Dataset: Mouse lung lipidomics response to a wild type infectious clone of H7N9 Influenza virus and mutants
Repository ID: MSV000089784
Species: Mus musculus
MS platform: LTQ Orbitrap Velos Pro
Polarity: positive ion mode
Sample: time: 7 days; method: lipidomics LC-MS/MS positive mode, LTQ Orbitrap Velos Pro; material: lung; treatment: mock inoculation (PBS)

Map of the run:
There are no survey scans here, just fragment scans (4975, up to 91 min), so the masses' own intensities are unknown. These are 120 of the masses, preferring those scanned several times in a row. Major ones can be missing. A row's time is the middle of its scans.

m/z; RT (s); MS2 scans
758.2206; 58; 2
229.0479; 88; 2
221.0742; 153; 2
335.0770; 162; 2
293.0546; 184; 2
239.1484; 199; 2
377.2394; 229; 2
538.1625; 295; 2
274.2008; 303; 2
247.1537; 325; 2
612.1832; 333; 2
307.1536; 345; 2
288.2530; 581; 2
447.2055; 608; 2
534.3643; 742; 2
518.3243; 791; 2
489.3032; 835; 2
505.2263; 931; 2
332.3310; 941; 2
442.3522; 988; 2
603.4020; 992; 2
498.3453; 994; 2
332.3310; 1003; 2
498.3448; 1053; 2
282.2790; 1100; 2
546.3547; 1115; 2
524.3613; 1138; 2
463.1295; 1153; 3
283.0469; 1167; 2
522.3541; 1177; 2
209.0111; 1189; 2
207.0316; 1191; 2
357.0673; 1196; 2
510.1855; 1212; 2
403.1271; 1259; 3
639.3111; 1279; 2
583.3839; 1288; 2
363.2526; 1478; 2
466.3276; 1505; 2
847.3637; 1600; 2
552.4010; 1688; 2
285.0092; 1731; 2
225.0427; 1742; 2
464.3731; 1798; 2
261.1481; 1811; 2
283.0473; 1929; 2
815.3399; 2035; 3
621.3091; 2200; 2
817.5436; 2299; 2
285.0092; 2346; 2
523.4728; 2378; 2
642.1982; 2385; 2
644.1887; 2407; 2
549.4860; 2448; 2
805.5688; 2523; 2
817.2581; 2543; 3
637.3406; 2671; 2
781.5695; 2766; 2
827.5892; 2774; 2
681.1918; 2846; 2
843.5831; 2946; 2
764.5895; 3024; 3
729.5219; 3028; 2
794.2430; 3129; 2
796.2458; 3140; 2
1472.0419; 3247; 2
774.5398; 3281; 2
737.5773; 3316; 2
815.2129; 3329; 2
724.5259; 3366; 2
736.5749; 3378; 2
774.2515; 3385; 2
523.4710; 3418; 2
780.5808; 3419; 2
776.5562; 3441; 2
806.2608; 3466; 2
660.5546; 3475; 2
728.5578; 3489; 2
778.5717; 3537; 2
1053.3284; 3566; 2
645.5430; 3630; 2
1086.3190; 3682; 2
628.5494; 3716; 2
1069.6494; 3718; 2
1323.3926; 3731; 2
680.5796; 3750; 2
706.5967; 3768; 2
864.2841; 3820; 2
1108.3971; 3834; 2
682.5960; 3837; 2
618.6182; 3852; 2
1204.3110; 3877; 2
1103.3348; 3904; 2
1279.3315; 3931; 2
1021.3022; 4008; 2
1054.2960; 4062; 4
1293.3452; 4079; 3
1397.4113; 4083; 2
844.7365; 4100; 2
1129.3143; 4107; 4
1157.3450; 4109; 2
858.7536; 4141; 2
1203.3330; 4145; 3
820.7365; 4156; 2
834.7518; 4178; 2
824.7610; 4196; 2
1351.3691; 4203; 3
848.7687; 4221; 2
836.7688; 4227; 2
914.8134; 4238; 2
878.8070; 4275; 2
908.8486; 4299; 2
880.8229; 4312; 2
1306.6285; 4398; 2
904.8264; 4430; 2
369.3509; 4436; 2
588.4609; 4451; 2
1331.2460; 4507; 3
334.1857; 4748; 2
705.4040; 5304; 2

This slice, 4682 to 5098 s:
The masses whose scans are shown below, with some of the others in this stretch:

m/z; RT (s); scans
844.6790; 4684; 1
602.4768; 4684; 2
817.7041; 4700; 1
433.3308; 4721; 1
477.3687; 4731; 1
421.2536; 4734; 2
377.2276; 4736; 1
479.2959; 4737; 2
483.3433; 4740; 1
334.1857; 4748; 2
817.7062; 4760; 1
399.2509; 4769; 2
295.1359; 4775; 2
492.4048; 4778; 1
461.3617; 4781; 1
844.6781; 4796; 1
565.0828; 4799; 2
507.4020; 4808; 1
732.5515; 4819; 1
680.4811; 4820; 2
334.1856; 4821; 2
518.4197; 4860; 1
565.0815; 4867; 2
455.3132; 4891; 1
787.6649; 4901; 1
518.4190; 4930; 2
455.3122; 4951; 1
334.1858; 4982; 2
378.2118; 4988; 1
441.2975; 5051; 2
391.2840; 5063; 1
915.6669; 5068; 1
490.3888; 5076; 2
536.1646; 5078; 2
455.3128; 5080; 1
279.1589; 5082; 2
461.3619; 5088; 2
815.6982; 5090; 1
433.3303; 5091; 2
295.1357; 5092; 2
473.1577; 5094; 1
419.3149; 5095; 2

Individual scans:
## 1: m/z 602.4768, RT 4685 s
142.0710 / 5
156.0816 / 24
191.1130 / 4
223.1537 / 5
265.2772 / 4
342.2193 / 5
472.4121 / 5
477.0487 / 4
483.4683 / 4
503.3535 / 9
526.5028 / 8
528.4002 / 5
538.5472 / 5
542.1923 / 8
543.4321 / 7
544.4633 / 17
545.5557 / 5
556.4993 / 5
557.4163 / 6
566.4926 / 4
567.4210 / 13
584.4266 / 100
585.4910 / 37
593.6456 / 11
Ion formula probably C37H64NO5+. This scan alone may not settle the call.

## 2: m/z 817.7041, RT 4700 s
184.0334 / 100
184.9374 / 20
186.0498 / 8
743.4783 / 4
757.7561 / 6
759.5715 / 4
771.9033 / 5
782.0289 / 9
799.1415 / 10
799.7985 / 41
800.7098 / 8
Ion formula probably C47H96N2O6P+. What was isolated is the M+2 isotope of that ion.

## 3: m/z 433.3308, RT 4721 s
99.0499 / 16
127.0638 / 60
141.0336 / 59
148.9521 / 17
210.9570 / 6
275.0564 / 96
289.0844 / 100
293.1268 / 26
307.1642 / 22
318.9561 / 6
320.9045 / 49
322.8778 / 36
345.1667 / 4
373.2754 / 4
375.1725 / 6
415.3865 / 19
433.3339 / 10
Ion formula probably C27H45O4+. Another ion of the same compound would help confirm this. Much of the strong signal is not assigned to this ion.

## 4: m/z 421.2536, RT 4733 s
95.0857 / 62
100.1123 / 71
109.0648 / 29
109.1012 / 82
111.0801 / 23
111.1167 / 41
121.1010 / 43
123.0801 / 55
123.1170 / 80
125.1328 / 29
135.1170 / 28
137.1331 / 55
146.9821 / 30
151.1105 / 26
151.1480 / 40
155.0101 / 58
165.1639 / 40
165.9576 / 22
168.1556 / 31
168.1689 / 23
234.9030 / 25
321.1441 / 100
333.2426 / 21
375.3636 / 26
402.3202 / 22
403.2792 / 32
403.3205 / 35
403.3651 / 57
Low-mass fragments fit 165.1639 C12H21+, 151.1480 C11H19+, 137.1331 C10H17+, 135.1170 C10H15+, 125.1328 C9H17+, 123.1170 C9H15+, 121.1010 C9H13+, 111.1167 C8H15+, 109.1012 C8H13+, 109.0648 C7H9O+, 100.1123 C6H14N+, 95.0857 C7H11+.

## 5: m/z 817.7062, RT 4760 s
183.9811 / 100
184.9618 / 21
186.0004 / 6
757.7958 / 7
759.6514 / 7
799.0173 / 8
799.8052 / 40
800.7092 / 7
Ion formula probably C47H96N2O6P+. What was isolated is the M+2 isotope of that ion.

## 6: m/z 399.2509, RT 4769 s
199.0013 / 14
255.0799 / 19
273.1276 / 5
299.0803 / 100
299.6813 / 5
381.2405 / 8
Ion formula C18H40O7P+; adduct and structure open. This scan alone may not settle the call. Much of the strong signal is not assigned to this ion.

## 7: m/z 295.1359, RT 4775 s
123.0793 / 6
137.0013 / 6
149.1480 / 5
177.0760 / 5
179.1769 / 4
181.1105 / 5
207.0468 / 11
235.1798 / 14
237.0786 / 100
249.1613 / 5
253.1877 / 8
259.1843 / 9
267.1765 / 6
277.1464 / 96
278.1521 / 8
Reads as siloxane background ion. This scan alone may not settle the call. (p = 0.93)

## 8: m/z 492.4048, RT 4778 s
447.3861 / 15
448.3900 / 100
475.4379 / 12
Candidate ion formulas, none certain: C30H54NO4+ 0.23.

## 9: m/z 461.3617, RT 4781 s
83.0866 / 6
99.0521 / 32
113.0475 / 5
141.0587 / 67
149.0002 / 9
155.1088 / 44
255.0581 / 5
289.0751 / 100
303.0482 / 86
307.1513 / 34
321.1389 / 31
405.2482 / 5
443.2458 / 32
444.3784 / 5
Ion formula C29H49O4+; adduct and structure open. This scan alone may not settle the call. Much of the strong signal is not assigned to this ion.

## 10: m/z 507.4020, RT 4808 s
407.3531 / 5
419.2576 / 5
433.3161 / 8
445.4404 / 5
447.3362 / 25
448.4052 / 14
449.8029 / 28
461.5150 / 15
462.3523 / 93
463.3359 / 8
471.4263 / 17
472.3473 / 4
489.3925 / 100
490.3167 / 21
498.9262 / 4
Mass differences fit H2O to 489.3925, HCl to 471.4263.

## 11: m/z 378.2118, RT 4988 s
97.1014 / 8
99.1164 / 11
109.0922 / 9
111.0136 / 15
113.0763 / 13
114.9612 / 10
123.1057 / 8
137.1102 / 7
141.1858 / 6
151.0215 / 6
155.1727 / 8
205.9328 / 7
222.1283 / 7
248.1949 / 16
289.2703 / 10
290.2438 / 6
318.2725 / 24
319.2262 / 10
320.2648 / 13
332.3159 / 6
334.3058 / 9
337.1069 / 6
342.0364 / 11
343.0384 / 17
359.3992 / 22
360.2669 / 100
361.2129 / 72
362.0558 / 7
Low-mass fragments fit 99.1164 C7H15+, 97.1014 C7H13+.

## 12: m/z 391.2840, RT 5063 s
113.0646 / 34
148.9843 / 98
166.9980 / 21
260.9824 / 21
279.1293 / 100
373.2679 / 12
Ion formula probably C24H39O4+. Another ion of the same compound would help confirm this. Much of the strong signal is not assigned to this ion.

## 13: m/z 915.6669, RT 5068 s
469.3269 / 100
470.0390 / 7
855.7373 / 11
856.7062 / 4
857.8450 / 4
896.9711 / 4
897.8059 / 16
Ion formula probably C56H92NaO8+. (p = 0.52).
Peaks:
469.3269 C28H46NaO4+

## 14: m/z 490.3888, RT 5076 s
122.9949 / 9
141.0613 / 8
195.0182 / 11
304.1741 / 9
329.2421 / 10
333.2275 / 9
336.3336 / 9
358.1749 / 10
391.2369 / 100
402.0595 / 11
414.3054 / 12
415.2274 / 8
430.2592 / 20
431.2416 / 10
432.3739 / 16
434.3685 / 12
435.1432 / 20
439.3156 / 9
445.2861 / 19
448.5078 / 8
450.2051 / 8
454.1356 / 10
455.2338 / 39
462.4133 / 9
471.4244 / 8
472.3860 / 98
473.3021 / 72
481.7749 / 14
Ion formula probably C30H52NO4+. Much of the strong signal is not assigned to this ion.

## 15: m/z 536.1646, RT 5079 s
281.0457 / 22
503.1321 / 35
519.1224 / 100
Reads as siloxane background ion. This scan alone may not settle the call. (p = 0.93)

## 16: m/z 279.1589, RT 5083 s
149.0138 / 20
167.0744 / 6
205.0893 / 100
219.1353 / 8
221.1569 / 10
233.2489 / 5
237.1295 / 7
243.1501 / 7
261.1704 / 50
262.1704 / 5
Ion formula C16H23O4+; adduct and structure open. This scan alone may not settle the call. Much of the strong signal is not assigned to this ion.

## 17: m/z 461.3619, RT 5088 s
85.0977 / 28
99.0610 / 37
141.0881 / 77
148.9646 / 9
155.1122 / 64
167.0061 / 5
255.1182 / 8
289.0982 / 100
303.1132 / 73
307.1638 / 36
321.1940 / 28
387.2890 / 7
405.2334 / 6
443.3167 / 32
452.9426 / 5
Ion formula C29H49O4+; adduct and structure open. This scan alone may not settle the call. Much of the strong signal is not assigned to this ion.

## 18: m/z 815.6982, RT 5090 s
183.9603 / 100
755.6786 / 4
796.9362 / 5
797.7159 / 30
Ion formula probably C47H96N2O6P+. Much of the strong signal is not assigned to this ion.

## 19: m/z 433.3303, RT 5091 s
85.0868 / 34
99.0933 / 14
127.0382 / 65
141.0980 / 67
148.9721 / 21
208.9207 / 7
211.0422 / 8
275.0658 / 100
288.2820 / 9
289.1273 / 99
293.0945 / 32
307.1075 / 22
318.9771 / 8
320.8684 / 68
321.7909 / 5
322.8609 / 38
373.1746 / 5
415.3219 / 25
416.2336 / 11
Ion formula probably C27H45O4+. Much of the strong signal is not assigned to this ion.

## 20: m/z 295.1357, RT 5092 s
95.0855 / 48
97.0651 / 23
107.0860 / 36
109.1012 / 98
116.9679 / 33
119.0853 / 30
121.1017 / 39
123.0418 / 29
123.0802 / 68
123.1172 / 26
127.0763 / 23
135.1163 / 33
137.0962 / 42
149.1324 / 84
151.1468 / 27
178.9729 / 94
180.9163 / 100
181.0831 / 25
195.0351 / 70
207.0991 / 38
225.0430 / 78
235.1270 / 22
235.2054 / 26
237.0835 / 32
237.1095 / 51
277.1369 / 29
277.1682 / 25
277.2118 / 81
Low-mass fragments fit 149.1324 C11H17+, 137.0962 C9H13O+, 135.1163 C10H15+, 123.1172 C9H15+, 121.1017 C9H13+, 119.0853 C9H11+, 109.1012 C8H13+, 107.0860 C8H11+, 97.0651 C6H9O+, 95.0855 C7H11+.

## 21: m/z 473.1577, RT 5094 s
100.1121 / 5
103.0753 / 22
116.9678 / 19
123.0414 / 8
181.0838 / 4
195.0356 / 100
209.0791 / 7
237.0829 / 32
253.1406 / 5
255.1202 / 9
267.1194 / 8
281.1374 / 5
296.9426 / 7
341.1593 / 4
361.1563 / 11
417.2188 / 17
Low-mass fragments fit 103.0753 C5H11O2+.

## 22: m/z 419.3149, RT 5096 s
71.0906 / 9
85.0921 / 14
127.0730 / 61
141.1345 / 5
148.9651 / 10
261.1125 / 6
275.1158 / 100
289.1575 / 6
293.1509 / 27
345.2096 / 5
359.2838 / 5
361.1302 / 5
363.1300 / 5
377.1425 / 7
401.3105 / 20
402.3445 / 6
Ion formula probably C26H43O4+. Much of the strong signal is not assigned to this ion.

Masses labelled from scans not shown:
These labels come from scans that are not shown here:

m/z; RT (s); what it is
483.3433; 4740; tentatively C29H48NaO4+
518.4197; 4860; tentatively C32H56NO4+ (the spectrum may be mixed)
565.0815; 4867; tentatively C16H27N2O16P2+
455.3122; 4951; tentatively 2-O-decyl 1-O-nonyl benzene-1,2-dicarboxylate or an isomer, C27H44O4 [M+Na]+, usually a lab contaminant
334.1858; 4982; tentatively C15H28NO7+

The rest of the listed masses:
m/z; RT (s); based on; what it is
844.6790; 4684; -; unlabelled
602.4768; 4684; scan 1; tentatively C37H64NO5+
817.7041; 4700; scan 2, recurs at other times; perhaps an isotope peak of C47H96N2O6P+ (perhaps background, or a peak's tail)
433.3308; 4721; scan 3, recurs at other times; tentatively C27H45O4+ (the spectrum may be mixed) (perhaps background, or a peak's tail)
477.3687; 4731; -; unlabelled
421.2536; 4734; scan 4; unlabelled
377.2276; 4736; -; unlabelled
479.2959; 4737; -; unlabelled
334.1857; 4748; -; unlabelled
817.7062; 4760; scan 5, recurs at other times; perhaps an isotope peak of C47H96N2O6P+ (perhaps background, or a peak's tail)
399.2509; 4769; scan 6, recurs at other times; probably C18H40O7P+ (the spectrum may be mixed) (perhaps background, or a peak's tail)
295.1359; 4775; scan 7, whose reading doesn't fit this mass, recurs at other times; unlabelled (perhaps background, or a peak's tail)
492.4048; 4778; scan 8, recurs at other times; unlabelled (perhaps background, or a peak's tail)
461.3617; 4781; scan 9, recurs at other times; probably C29H49O4+ (the spectrum may be mixed) (perhaps background, or a peak's tail)
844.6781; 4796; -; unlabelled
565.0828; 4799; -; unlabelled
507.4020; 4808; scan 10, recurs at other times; unlabelled (perhaps background, or a peak's tail)
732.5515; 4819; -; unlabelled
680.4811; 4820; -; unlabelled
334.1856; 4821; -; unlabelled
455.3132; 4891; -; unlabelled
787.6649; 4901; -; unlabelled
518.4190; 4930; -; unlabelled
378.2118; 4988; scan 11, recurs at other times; unlabelled (perhaps background, or a peak's tail)
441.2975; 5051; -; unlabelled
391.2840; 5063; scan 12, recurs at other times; tentatively C24H39O4+ (the spectrum may be mixed) (perhaps background, or a peak's tail)
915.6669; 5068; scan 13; tentatively C56H92NaO8+
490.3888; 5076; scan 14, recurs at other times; tentatively C30H52NO4+ (the spectrum may be mixed) (perhaps background, or a peak's tail)
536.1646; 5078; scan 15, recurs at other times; probably a siloxane background ion (perhaps background, or a peak's tail)
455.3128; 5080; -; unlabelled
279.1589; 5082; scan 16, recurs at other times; probably C16H23O4+ (the spectrum may be mixed) (perhaps background, or a peak's tail)
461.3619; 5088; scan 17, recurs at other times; probably C29H49O4+ (the spectrum may be mixed) (perhaps background, or a peak's tail)
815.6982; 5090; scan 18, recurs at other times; tentatively C47H96N2O6P+ (the spectrum may be mixed) (perhaps background, or a peak's tail)
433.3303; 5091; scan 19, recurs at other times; tentatively C27H45O4+ (the spectrum may be mixed) (perhaps background, or a peak's tail)
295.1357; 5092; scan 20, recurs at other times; unlabelled (perhaps background, or a peak's tail)
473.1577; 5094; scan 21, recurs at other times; unlabelled (perhaps background, or a peak's tail)
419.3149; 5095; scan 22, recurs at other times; tentatively C26H43O4+ (the spectrum may be mixed) (perhaps background, or a peak's tail)